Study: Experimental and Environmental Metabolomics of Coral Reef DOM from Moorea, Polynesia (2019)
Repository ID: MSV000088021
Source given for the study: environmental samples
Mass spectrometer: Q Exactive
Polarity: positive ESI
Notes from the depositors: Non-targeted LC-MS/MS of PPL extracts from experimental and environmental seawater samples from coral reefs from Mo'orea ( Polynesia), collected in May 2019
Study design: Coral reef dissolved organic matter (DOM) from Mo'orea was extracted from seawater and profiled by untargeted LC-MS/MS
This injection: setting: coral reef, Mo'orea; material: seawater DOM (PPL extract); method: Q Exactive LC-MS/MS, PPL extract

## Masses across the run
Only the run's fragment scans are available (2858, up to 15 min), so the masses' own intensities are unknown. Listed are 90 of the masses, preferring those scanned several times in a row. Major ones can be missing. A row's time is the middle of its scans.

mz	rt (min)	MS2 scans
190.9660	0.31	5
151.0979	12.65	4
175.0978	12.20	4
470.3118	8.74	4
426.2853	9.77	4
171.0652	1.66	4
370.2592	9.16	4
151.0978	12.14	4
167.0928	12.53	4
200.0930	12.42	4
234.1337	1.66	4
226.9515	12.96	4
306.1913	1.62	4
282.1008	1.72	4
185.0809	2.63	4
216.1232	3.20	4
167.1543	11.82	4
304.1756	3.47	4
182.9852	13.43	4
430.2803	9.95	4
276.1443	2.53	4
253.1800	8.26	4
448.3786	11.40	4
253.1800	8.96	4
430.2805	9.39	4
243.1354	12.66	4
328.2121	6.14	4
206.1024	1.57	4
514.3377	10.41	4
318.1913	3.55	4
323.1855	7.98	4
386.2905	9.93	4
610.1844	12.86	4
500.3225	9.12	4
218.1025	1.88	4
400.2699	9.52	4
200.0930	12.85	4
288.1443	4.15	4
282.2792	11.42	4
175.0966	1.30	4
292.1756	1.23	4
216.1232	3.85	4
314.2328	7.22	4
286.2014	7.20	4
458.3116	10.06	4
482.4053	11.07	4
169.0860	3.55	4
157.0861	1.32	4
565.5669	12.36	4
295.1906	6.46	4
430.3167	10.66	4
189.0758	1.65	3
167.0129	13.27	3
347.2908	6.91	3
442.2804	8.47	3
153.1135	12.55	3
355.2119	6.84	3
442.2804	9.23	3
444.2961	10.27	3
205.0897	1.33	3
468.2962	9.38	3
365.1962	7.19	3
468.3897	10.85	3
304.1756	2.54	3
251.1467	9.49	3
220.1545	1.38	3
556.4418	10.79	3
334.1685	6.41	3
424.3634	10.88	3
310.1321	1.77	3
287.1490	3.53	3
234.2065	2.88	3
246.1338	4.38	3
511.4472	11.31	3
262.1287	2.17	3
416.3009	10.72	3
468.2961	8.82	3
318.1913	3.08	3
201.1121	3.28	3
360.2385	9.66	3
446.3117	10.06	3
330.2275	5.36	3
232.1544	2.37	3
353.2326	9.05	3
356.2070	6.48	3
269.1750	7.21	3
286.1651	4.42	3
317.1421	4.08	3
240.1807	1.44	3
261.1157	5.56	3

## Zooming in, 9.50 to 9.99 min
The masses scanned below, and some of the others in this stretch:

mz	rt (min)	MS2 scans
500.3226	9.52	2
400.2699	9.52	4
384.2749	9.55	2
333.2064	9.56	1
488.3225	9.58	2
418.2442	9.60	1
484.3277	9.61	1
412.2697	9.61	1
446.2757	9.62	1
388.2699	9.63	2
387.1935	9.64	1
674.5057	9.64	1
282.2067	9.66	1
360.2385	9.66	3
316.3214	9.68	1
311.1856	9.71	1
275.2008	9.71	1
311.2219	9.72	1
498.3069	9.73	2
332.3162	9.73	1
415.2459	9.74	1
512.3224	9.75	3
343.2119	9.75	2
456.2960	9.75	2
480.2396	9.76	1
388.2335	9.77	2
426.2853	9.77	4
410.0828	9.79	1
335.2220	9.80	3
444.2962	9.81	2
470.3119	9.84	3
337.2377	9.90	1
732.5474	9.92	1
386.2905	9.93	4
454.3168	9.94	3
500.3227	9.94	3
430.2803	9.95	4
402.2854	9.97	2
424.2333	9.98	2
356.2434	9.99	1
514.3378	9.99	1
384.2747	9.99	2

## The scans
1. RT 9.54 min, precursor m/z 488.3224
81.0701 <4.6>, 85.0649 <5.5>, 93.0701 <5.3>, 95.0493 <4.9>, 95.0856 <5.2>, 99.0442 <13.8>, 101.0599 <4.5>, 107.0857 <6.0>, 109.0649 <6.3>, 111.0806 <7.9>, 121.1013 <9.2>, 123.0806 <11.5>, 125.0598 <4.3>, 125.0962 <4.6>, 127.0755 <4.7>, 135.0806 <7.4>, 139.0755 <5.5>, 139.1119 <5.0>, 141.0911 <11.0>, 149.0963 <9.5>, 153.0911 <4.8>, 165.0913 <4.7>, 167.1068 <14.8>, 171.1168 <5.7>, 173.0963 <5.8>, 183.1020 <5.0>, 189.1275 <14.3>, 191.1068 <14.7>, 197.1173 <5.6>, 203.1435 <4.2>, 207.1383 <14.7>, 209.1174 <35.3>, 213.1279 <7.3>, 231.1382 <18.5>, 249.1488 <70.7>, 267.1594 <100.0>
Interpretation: Ion C25H46NO8+, likely [M+NH4]+ of C25H42O8; structure open.
Peak assignments:
- 267.1594 C15H23O4+
- 249.1488 C15H21O3+
- 231.1382 C15H19O2+
- 213.1279 C15H17O+
- 209.1174 C12H17O3+
- 207.1383 C13H19O2+
- 203.1435 C14H19O+
- 197.1173 C11H17O3+
- 191.1068 C12H15O2+
- 189.1275 C13H17O+
- 183.1020 C10H15O3+
- 173.0963 C12H13O+
- 171.1168 C13H15+
- 167.1068 C10H15O2+
- 141.0911 C8H13O2+
- 139.1119 C9H15O+
- 127.0755 C7H11O2+
- 125.0962 C8H13O+
- 111.0806 C7H11O+
- 109.0649 C7H9O+
- 107.0857 C8H11+
- 101.0599 C5H9O2+
- 99.0442 C5H7O2+
- 95.0856 C7H11+
- 95.0493 C6H7O+
- 93.0701 C7H9+
- 85.0649 C5H9O+
- 81.0701 C6H9+

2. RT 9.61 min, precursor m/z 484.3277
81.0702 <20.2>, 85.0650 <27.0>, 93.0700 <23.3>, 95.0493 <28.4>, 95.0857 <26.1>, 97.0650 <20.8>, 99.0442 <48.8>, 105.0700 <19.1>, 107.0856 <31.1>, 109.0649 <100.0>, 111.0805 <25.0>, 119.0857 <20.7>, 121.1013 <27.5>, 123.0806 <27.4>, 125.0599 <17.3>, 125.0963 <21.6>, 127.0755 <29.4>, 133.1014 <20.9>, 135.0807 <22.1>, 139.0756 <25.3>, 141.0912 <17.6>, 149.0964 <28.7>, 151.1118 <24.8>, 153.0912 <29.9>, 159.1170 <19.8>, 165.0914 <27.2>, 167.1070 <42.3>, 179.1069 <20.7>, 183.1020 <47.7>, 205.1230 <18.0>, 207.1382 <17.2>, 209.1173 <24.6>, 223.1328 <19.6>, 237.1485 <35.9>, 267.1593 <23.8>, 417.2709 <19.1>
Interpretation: Ion C26H46NO7+, likely [M+NH4]+ of C26H42O7; structure open.
Peak assignments:
- 267.1593 C15H23O4+
- 237.1485 C14H21O3+
- 223.1328 C13H19O3+
- 209.1173 C12H17O3+
- 207.1382 C13H19O2+
- 205.1230 C13H17O2+
- 183.1020 C10H15O3+
- 179.1069 C11H15O2+
- 167.1070 C10H15O2+
- 159.1170 C12H15+
- 151.1118 C10H15O+
- 141.0912 C8H13O2+
- 127.0755 C7H11O2+
- 125.0963 C8H13O+
- 119.0857 C9H11+
- 111.0805 C7H11O+
- 109.0649 C7H9O+
- 107.0856 C8H11+
- 105.0700 C8H9+
- 99.0442 C5H7O2+
- 97.0650 C6H9O+
- 95.0857 C7H11+
- 95.0493 C6H7O+
- 93.0700 C7H9+
- 85.0650 C5H9O+
- 81.0702 C6H9+

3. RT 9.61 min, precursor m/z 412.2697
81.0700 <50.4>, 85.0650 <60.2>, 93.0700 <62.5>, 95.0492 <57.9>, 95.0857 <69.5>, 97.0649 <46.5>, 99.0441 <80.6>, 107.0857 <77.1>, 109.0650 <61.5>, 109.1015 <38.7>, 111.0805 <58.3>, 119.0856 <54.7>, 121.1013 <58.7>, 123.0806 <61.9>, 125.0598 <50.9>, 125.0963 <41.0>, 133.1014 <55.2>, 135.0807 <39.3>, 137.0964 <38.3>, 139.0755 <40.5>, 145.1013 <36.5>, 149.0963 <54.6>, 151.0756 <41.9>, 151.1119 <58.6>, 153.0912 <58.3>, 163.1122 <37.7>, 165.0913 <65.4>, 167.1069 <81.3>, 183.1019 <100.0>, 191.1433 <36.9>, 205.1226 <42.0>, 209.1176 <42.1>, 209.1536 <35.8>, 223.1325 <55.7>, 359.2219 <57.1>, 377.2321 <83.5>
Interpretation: The ion is C22H38NO6+.
Peak assignments:
- 377.2321 C22H33O5+ (loss of H2O + NH3)
- 359.2219 C22H31O4+ (loss of 2 H2O + NH3)
- 223.1325 C13H19O3+ (loss of C9H19NO3)
- 209.1536 C13H21O2+
- 209.1176 C12H17O3+
- 205.1226 C13H17O2+
- 191.1433 C13H19O+
- 183.1019 C10H15O3+
- 167.1069 C10H15O2+
- 163.1122 C11H15O+
- 151.1119 C10H15O+
- 151.0756 C9H11O2+
- 145.1013 C11H13+
- 137.0964 C9H13O+
- 125.0963 C8H13O+
- 119.0856 C9H11+
- 111.0805 C7H11O+
- 109.1015 C8H13+
- 109.0650 C7H9O+
- 107.0857 C8H11+
- 99.0441 C5H7O2+
- 97.0649 C6H9O+
- 95.0857 C7H11+
- 95.0492 C6H7O+
- 93.0700 C7H9+
- 85.0650 C5H9O+
- 81.0700 C6H9+

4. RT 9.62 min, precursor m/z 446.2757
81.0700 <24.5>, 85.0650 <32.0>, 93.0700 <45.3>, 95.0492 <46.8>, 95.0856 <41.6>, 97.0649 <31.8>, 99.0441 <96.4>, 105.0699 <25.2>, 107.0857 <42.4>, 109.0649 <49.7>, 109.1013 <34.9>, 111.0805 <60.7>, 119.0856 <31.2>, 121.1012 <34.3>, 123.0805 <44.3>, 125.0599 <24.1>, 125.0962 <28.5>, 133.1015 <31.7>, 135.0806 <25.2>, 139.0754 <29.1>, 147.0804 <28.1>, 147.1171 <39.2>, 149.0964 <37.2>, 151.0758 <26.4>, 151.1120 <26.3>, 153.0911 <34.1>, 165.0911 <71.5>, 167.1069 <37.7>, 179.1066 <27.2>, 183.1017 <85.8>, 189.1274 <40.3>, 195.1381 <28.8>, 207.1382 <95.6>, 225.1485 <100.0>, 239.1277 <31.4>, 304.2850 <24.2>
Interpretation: Ion C22H40NO8+, likely [M+NH4]+ of C22H36O8; structure open.
Peak assignments:
- 239.1277 C13H19O4+
- 225.1485 C13H21O3+
- 207.1382 C13H19O2+
- 195.1381 C12H19O2+
- 189.1274 C13H17O+
- 183.1017 C10H15O3+
- 179.1066 C11H15O2+
- 167.1069 C10H15O2+
- 151.1120 C10H15O+
- 151.0758 C9H11O2+
- 147.1171 C11H15+
- 147.0804 C10H11O+
- 125.0962 C8H13O+
- 119.0856 C9H11+
- 111.0805 C7H11O+
- 109.1013 C8H13+
- 109.0649 C7H9O+
- 107.0857 C8H11+
- 105.0699 C8H9+
- 99.0441 C5H7O2+
- 97.0649 C6H9O+
- 95.0856 C7H11+
- 95.0492 C6H7O+
- 93.0700 C7H9+
- 85.0650 C5H9O+
- 81.0700 C6H9+

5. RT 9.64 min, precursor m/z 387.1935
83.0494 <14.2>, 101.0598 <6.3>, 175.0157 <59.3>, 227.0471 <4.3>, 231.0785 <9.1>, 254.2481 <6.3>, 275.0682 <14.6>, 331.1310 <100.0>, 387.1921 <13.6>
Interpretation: Ion C21H27N2O5+, likely [M+H]+ of C21H26N2O5; structure open.

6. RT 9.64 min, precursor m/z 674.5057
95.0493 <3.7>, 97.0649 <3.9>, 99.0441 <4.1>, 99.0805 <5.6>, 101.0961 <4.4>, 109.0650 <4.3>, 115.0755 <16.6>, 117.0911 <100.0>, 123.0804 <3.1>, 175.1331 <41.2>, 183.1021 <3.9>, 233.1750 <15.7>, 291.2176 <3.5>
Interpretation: Tentatively PPG (11), CC(O)COC(C)COC(C)COC(C)COC(C)COC(C)COC(C)COC(C)COC(C)COC(C)COC(C)CO (C33H68O12, [M+NH4]+). Class: Organooxygen compounds.
Chance of each structure for C33H68O12 [M+NH4]+:
- 0.68 PPG (11), CC(O)COC(C)COC(C)COC(C)COC(C)COC(C)COC(C)COC(C)COC(C)COC(C)COC(C)CO
- 0.32 something else
Peak assignments:
- 233.1750 C12H25O4+
- 175.1331 C9H19O3+
- 117.0911 C6H13O2+
- 115.0755 C6H11O2+
- 109.0650 C7H9O+
- 101.0961 C6H13O+
- 99.0805 C6H11O+
- 99.0441 C5H7O2+

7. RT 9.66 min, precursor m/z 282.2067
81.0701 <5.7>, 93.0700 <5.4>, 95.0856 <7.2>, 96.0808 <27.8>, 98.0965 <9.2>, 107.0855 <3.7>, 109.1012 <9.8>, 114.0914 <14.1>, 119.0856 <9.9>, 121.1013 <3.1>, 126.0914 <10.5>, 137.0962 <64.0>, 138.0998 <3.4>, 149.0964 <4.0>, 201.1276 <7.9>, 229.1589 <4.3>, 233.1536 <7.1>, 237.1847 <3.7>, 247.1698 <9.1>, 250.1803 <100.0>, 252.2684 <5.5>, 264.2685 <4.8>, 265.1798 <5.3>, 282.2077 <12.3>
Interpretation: The ion is C16H28NO3+.
Peak assignments:
- 282.2077 C16H28NO3+ (precursor)
- 265.1798 C16H25O3+ (loss of NH3)
- 250.1803 C15H24NO2+ (loss of CH4O)
- 247.1698 C16H23O2+ (loss of H2O + NH3)
- 233.1536 C15H21O2+
- 229.1589 C16H21O+ (loss of 2 H2O + NH3)
- 201.1276 C14H17O+
- 137.0962 C9H13O+ (loss of C7H15NO2)
- 126.0914 C7H12NO+ (loss of C9H16O2)
- 119.0856 C9H11+ (loss of C7H17NO3)
- 114.0914 C6H12NO+ (loss of C10H16O2)
- 109.1012 C8H13+ (loss of C8H15NO3)
- 98.0965 C6H12N+ (loss of C10H16O3)
- 96.0808 C6H10N+ (loss of C10H18O3)
- 95.0856 C7H11+ (loss of C9H17NO3)
- 93.0700 C7H9+ (loss of C9H19NO3)
- 81.0701 C6H9+

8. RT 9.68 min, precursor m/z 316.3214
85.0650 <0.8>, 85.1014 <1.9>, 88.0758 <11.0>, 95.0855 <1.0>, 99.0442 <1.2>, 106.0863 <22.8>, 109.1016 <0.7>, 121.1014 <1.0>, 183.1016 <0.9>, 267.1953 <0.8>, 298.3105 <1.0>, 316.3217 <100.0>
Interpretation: The ion is C19H42NO2+.
Peak assignments:
- 316.3217 C19H42NO2+ (precursor)
- 298.3105 C19H40NO+ (loss of H2O)
- 95.0855 C7H11+
- 85.1014 C6H13+

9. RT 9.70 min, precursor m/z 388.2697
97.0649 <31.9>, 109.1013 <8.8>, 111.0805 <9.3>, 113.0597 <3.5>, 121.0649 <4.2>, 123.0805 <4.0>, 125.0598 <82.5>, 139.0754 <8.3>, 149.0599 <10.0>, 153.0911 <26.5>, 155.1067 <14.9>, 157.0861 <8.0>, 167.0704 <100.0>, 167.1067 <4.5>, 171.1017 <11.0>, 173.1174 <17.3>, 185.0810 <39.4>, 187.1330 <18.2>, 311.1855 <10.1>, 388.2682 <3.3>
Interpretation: Ion C20H38NO6+, likely [M+NH4]+ of C20H34O6; structure open.
Peak assignments:
- 388.2682 C20H38NO6+ (precursor)
- 311.1855 C17H27O5+
- 187.1330 C10H19O3+
- 185.0810 C9H13O4+
- 173.1174 C9H17O3+
- 171.1017 C9H15O3+
- 167.1067 C10H15O2+
- 167.0704 C9H11O3+
- 157.0861 C8H13O3+
- 155.1067 C9H15O2+
- 149.0599 C9H9O2+
- 121.0649 C8H9O+
- 111.0805 C7H11O+
- 109.1013 C8H13+
- 97.0649 C6H9O+

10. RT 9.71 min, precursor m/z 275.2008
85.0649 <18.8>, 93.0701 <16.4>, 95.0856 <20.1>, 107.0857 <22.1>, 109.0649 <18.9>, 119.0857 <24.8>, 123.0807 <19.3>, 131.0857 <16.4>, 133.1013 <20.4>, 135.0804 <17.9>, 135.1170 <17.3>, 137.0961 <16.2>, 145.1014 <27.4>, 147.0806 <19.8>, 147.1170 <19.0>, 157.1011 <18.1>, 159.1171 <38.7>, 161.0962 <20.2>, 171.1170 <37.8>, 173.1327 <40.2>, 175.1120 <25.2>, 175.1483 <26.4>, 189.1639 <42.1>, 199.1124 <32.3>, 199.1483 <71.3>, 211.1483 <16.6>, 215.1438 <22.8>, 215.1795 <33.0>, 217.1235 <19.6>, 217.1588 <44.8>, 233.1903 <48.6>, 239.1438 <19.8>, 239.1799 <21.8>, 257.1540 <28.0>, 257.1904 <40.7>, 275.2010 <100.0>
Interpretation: The ion is C18H27O2+.
Peak assignments:
- 275.2010 C18H27O2+ (precursor)
- 257.1904 C18H25O+ (loss of H2O)
- 239.1799 C18H23+ (loss of 2 H2O)
- 233.1903 C16H25O+ (loss of C2H2O)
- 217.1588 C15H21O+ (loss of C3H6O)
- 217.1235 C14H17O2+ (loss of C4H10)
- 215.1795 C16H23+ (loss of C2H4O2)
- 215.1438 C15H19O+ (loss of C3H8O)
- 211.1483 C16H19+
- 199.1483 C15H19+ (loss of C3H8O2)
- 189.1639 C14H21+ (loss of C4H6O2)
- 175.1483 C13H19+ (loss of C5H8O2)
- 175.1120 C12H15O+ (loss of C6H12O)
- 173.1327 C13H17+ (loss of C5H10O2)
- 171.1170 C13H15+ (loss of C5H12O2)
- 161.0962 C11H13O+ (loss of C7H14O)
- 159.1171 C12H15+ (loss of C6H12O2)
- 157.1011 C12H13+ (loss of C6H14O2)
- 147.1170 C11H15+ (loss of C7H12O2)
- 147.0806 C10H11O+ (loss of C8H16O)
- 145.1014 C11H13+ (loss of C7H14O2)
- 137.0961 C9H13O+ (loss of C9H14O)
- 135.1170 C10H15+ (loss of C8H12O2)
- 131.0857 C10H11+ (loss of C8H16O2)
- 119.0857 C9H11+ (loss of C9H16O2)
- 109.0649 C7H9O+ (loss of C11H18O)
- 107.0857 C8H11+ (loss of C10H16O2)
- 95.0856 C7H11+ (loss of C11H16O2)
- 93.0701 C7H9+ (loss of C11H18O2)
- 85.0649 C5H9O+ (loss of C13H18O)

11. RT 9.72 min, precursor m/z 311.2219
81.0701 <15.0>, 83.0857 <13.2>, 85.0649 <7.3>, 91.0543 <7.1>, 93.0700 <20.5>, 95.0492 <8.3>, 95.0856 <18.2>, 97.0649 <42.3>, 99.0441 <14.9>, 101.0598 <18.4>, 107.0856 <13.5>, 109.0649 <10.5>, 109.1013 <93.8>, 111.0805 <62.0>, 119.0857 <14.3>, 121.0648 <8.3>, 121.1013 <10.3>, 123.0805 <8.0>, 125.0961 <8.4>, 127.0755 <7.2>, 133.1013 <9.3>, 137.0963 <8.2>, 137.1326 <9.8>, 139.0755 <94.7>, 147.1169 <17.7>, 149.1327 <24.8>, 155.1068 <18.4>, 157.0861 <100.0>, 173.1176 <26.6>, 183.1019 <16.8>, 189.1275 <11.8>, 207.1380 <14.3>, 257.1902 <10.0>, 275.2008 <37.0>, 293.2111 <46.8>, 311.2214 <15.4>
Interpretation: The ion is C18H31O4+.
Peak assignments:
- 311.2214 C18H31O4+ (precursor)
- 293.2111 C18H29O3+ (loss of H2O)
- 275.2008 C18H27O2+ (loss of 2 H2O)
- 257.1902 C18H25O+ (loss of 3 H2O)
- 207.1380 C13H19O2+ (loss of C5H12O2)
- 183.1019 C10H15O3+ (loss of C8H16O)
- 173.1176 C9H17O3+ (loss of C9H14O)
- 157.0861 C8H13O3+ (loss of C10H18O)
- 155.1068 C9H15O2+ (loss of C9H16O2)
- 149.1327 C11H17+ (loss of C7H14O4)
- 147.1169 C11H15+ (loss of C7H16O4)
- 137.1326 C10H17+ (loss of C8H14O4)
- 137.0963 C9H13O+ (loss of C9H18O3)
- 127.0755 C7H11O2+ (loss of C11H20O2)
- 125.0961 C8H13O+ (loss of C10H18O3)
- 121.0648 C8H9O+ (loss of C10H22O3)
- 119.0857 C9H11+ (loss of C9H20O4)
- 111.0805 C7H11O+
- 109.1013 C8H13+
- 109.0649 C7H9O+
- 107.0856 C8H11+
- 101.0598 C5H9O2+
- 99.0441 C5H7O2+
- 97.0649 C6H9O+
- 95.0856 C7H11+
- 95.0492 C6H7O+
- 93.0700 C7H9+
- 91.0543 C7H7+
- 85.0649 C5H9O+
- 83.0857 C6H11+
- 81.0701 C6H9+

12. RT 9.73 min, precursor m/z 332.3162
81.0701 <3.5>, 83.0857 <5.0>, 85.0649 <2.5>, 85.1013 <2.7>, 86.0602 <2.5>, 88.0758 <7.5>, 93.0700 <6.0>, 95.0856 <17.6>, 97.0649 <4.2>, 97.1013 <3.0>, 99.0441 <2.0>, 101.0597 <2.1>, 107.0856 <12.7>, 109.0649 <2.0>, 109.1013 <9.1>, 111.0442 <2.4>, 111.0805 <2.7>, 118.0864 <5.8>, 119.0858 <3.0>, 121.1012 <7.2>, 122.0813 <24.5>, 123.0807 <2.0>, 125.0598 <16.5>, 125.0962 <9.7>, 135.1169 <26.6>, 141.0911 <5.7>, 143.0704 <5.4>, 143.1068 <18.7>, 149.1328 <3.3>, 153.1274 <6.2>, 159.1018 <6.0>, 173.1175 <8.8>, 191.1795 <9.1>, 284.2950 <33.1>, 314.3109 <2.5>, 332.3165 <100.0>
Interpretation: Best ion formula, uncertain: C19H42NO3+.
Peak assignments:
- 332.3165 C19H42NO3+ (precursor)
- 284.2950 C18H38NO+ (loss of CH4O2)
- 173.1175 C9H17O3+
- 159.1018 C8H15O3+
- 153.1274 C10H17O+
- 149.1328 C11H17+
- 143.1068 C8H15O2+
- 141.0911 C8H13O2+
- 135.1169 C10H15+
- 125.0962 C8H13O+
- 122.0813 C4H12NO3+
- 119.0858 C9H11+
- 118.0864 C5H12NO2+
- 111.0805 C7H11O+
- 109.1013 C8H13+
- 109.0649 C7H9O+
- 107.0856 C8H11+
- 101.0597 C5H9O2+
- 99.0441 C5H7O2+
- 97.1013 C7H13+
- 97.0649 C6H9O+
- 95.0856 C7H11+
- 93.0700 C7H9+
- 88.0758 C4H10NO+
- 86.0602 C4H8NO+
- 85.1013 C6H13+
- 85.0649 C5H9O+
- 83.0857 C6H11+
- 81.0701 C6H9+

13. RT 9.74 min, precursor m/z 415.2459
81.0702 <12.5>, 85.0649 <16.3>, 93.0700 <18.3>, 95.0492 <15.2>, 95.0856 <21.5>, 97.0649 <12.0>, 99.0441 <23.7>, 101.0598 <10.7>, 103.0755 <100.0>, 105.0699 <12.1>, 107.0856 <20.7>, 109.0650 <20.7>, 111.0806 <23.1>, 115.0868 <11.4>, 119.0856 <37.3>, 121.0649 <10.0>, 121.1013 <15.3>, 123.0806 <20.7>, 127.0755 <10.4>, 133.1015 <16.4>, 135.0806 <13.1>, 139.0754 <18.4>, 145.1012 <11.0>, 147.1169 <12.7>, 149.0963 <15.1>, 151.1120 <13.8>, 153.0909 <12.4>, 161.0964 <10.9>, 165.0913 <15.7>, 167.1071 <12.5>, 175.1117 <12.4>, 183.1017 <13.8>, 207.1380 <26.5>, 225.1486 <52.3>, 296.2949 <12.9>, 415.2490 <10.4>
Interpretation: [M+H]+ of C18H39O8P; probably bis(2-butoxyethyl) 2-(3-hydroxybutoxy)ethyl phosphate, CCCCOCCOP(=O)(OCCOCCCC)OCCOCCC(C)O or a near isomer. Class: Organic phosphoric acids and derivatives. This scan alone may not settle the call.
Peak assignments:
- 415.2490 C18H40O8P+ (precursor)
- 225.1486 C13H21O3+
- 207.1380 C13H19O2+
- 183.1017 C10H15O3+
- 175.1117 C12H15O+
- 167.1071 C10H15O2+
- 161.0964 C11H13O+
- 151.1120 C10H15O+
- 147.1169 C11H15+
- 145.1012 C11H13+
- 127.0755 C7H11O2+
- 121.0649 C8H9O+
- 119.0856 C9H11+
- 111.0806 C7H11O+
- 109.0650 C7H9O+
- 107.0856 C8H11+
- 105.0699 C8H9+
- 103.0755 C5H11O2+
- 101.0598 C5H9O2+
- 99.0441 C5H7O2+
- 97.0649 C6H9O+
- 95.0856 C7H11+
- 95.0492 C6H7O+
- 93.0700 C7H9+
- 85.0649 C5H9O+
- 81.0702 C6H9+

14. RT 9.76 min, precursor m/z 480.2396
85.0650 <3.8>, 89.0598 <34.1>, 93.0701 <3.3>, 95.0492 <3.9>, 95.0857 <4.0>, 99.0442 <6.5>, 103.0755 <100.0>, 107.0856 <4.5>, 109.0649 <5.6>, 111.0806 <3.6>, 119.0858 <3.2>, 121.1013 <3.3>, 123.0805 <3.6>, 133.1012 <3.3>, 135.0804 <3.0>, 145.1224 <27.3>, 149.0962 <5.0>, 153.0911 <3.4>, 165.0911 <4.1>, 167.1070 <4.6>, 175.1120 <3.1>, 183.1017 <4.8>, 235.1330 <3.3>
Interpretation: Tentative formulas, best first: C28H34NO6+, score 0.19. Small ions: 145.1224 C8H17O2+, 109.0649 C7H9O+, 103.0755 C5H11O2+, 99.0442 C5H7O2+, 89.0598 C4H9O2+.

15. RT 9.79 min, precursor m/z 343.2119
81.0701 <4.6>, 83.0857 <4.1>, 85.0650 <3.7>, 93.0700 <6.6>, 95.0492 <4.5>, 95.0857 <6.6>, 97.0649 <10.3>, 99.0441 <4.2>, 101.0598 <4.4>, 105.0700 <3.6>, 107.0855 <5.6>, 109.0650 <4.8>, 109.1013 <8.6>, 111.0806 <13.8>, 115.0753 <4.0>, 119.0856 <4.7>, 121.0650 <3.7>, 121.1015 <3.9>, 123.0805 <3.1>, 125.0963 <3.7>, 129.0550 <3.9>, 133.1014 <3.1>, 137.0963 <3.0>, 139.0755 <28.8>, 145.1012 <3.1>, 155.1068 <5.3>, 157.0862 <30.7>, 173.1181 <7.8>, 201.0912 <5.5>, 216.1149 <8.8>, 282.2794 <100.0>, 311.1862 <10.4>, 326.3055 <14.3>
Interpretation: Ion C18H31O6+, likely [M+H]+ of C18H30O6; structure open.

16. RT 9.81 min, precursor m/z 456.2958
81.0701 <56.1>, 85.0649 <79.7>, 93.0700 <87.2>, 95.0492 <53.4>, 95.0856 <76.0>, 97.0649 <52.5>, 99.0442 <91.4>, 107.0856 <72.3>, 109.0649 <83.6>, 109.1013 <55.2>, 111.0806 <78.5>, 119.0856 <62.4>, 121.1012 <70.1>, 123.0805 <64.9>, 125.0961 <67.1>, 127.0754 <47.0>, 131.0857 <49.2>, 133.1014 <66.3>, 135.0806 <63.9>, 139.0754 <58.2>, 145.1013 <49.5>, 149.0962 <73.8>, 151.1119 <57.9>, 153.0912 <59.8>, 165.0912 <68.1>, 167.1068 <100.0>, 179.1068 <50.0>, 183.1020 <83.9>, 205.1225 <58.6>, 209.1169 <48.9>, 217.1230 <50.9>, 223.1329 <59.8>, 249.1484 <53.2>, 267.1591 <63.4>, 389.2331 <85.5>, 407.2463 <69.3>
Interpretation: Ion C24H42NO7+, likely [M+NH4]+ of C24H38O7; structure open.
Peak assignments:
- 389.2331 C23H33O5+
- 267.1591 C15H23O4+ (loss of C9H19NO3)
- 249.1484 C15H21O3+
- 223.1329 C13H19O3+
- 217.1230 C14H17O2+
- 209.1169 C12H17O3+
- 205.1225 C13H17O2+
- 183.1020 C10H15O3+
- 179.1068 C11H15O2+
- 167.1068 C10H15O2+
- 151.1119 C10H15O+
- 145.1013 C11H13+
- 131.0857 C10H11+
- 127.0754 C7H11O2+
- 125.0961 C8H13O+
- 119.0856 C9H11+
- 111.0806 C7H11O+
- 109.1013 C8H13+
- 109.0649 C7H9O+
- 107.0856 C8H11+
- 99.0442 C5H7O2+
- 97.0649 C6H9O+
- 95.0856 C7H11+
- 95.0492 C6H7O+
- 93.0700 C7H9+
- 85.0649 C5H9O+
- 81.0701 C6H9+

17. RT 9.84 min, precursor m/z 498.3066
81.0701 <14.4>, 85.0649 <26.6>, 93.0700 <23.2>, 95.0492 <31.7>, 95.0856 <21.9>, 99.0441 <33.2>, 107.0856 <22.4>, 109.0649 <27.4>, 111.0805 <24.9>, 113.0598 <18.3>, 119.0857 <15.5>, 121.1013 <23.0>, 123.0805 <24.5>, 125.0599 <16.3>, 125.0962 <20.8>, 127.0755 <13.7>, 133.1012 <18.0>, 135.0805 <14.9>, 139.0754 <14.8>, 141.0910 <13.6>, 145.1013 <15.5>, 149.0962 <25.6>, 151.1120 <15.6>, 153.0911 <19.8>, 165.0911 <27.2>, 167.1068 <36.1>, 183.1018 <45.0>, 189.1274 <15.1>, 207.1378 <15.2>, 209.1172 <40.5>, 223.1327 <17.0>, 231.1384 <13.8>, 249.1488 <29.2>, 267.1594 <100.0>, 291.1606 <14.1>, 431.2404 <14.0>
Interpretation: Ion C26H44NO8+, likely [M+NH4]+ of C26H40O8; structure open.
Peak assignments:
- 267.1594 C15H23O4+
- 249.1488 C15H21O3+
- 231.1384 C15H19O2+
- 223.1327 C13H19O3+
- 209.1172 C12H17O3+
- 207.1378 C13H19O2+
- 189.1274 C13H17O+
- 183.1018 C10H15O3+
- 167.1068 C10H15O2+
- 151.1120 C10H15O+
- 145.1013 C11H13+
- 141.0910 C8H13O2+
- 127.0755 C7H11O2+
- 125.0962 C8H13O+
- 119.0857 C9H11+
- 113.0598 C6H9O2+
- 111.0805 C7H11O+
- 109.0649 C7H9O+
- 107.0856 C8H11+
- 99.0441 C5H7O2+
- 95.0856 C7H11+
- 95.0492 C6H7O+
- 93.0700 C7H9+
- 85.0649 C5H9O+
- 81.0701 C6H9+

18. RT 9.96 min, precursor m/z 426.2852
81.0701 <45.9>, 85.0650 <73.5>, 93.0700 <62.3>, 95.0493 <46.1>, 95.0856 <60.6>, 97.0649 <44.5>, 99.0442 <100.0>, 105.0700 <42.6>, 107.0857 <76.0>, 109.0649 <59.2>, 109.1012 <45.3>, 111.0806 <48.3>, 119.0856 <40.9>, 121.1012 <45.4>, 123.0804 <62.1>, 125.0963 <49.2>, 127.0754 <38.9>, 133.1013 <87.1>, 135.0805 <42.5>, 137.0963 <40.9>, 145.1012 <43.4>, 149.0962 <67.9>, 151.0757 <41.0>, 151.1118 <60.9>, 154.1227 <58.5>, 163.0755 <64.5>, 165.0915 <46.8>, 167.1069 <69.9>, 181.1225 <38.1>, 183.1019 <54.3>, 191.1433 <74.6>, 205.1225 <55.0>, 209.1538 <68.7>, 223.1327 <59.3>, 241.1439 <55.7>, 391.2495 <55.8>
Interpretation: The ion is C23H40NO6+.
Peak assignments:
- 391.2495 C23H35O5+ (loss of H2O + NH3)
- 241.1439 C13H21O4+ (loss of C10H19NO2)
- 223.1327 C13H19O3+
- 209.1538 C13H21O2+
- 205.1225 C13H17O2+
- 191.1433 C13H19O+
- 183.1019 C10H15O3+
- 181.1225 C11H17O2+
- 167.1069 C10H15O2+
- 163.0755 C10H11O2+
- 154.1227 C9H16NO+
- 151.1118 C10H15O+
- 151.0757 C9H11O2+
- 145.1012 C11H13+
- 137.0963 C9H13O+
- 127.0754 C7H11O2+
- 125.0963 C8H13O+
- 119.0856 C9H11+
- 111.0806 C7H11O+
- 109.1012 C8H13+
- 109.0649 C7H9O+
- 107.0857 C8H11+
- 105.0700 C8H9+
- 99.0442 C5H7O2+
- 97.0649 C6H9O+
- 95.0856 C7H11+
- 95.0493 C6H7O+
- 93.0700 C7H9+
- 85.0650 C5H9O+
- 81.0701 C6H9+

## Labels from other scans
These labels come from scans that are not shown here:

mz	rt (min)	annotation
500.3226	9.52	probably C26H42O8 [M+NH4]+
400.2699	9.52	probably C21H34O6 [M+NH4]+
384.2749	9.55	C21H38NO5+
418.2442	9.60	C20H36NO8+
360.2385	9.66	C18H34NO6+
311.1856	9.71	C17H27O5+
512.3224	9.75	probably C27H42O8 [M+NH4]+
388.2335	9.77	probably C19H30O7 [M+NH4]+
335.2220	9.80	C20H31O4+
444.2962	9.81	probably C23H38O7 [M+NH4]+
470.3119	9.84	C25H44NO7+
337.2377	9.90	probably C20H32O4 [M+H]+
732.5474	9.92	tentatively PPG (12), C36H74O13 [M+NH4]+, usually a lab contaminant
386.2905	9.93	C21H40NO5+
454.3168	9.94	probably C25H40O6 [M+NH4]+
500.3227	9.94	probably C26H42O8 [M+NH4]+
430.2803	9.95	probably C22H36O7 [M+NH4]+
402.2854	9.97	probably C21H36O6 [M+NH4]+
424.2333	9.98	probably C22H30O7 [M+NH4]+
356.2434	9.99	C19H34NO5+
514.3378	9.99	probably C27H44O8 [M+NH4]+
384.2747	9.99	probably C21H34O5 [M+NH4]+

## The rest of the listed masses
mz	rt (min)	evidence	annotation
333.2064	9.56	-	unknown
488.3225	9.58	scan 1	probably C25H42O8 [M+NH4]+
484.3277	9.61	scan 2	probably C26H42O7 [M+NH4]+
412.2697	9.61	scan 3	C22H38NO6+
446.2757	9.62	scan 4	probably C22H36O8 [M+NH4]+
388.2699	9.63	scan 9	probably C20H34O6 [M+NH4]+
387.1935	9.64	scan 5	probably C21H26N2O5 [M+H]+
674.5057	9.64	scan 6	tentatively PPG (11), C33H68O12 [M+NH4]+, usually a lab contaminant
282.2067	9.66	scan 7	C16H28NO3+
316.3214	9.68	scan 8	C19H42NO2+
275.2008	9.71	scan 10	C18H27O2+
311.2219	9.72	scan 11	C18H31O4+
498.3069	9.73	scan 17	probably C26H40O8 [M+NH4]+
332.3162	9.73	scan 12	tentatively C19H42NO3+
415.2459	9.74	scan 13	likely bis(2-butoxyethyl) 2-(3-hydroxybutoxy)ethyl phosphate or an isomer, C18H39O8P [M+H]+, usually a lab contaminant
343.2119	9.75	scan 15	probably C18H30O6 [M+H]+
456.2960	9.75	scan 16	probably C24H38O7 [M+NH4]+
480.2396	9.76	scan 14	unknown
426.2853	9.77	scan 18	C23H40NO6+
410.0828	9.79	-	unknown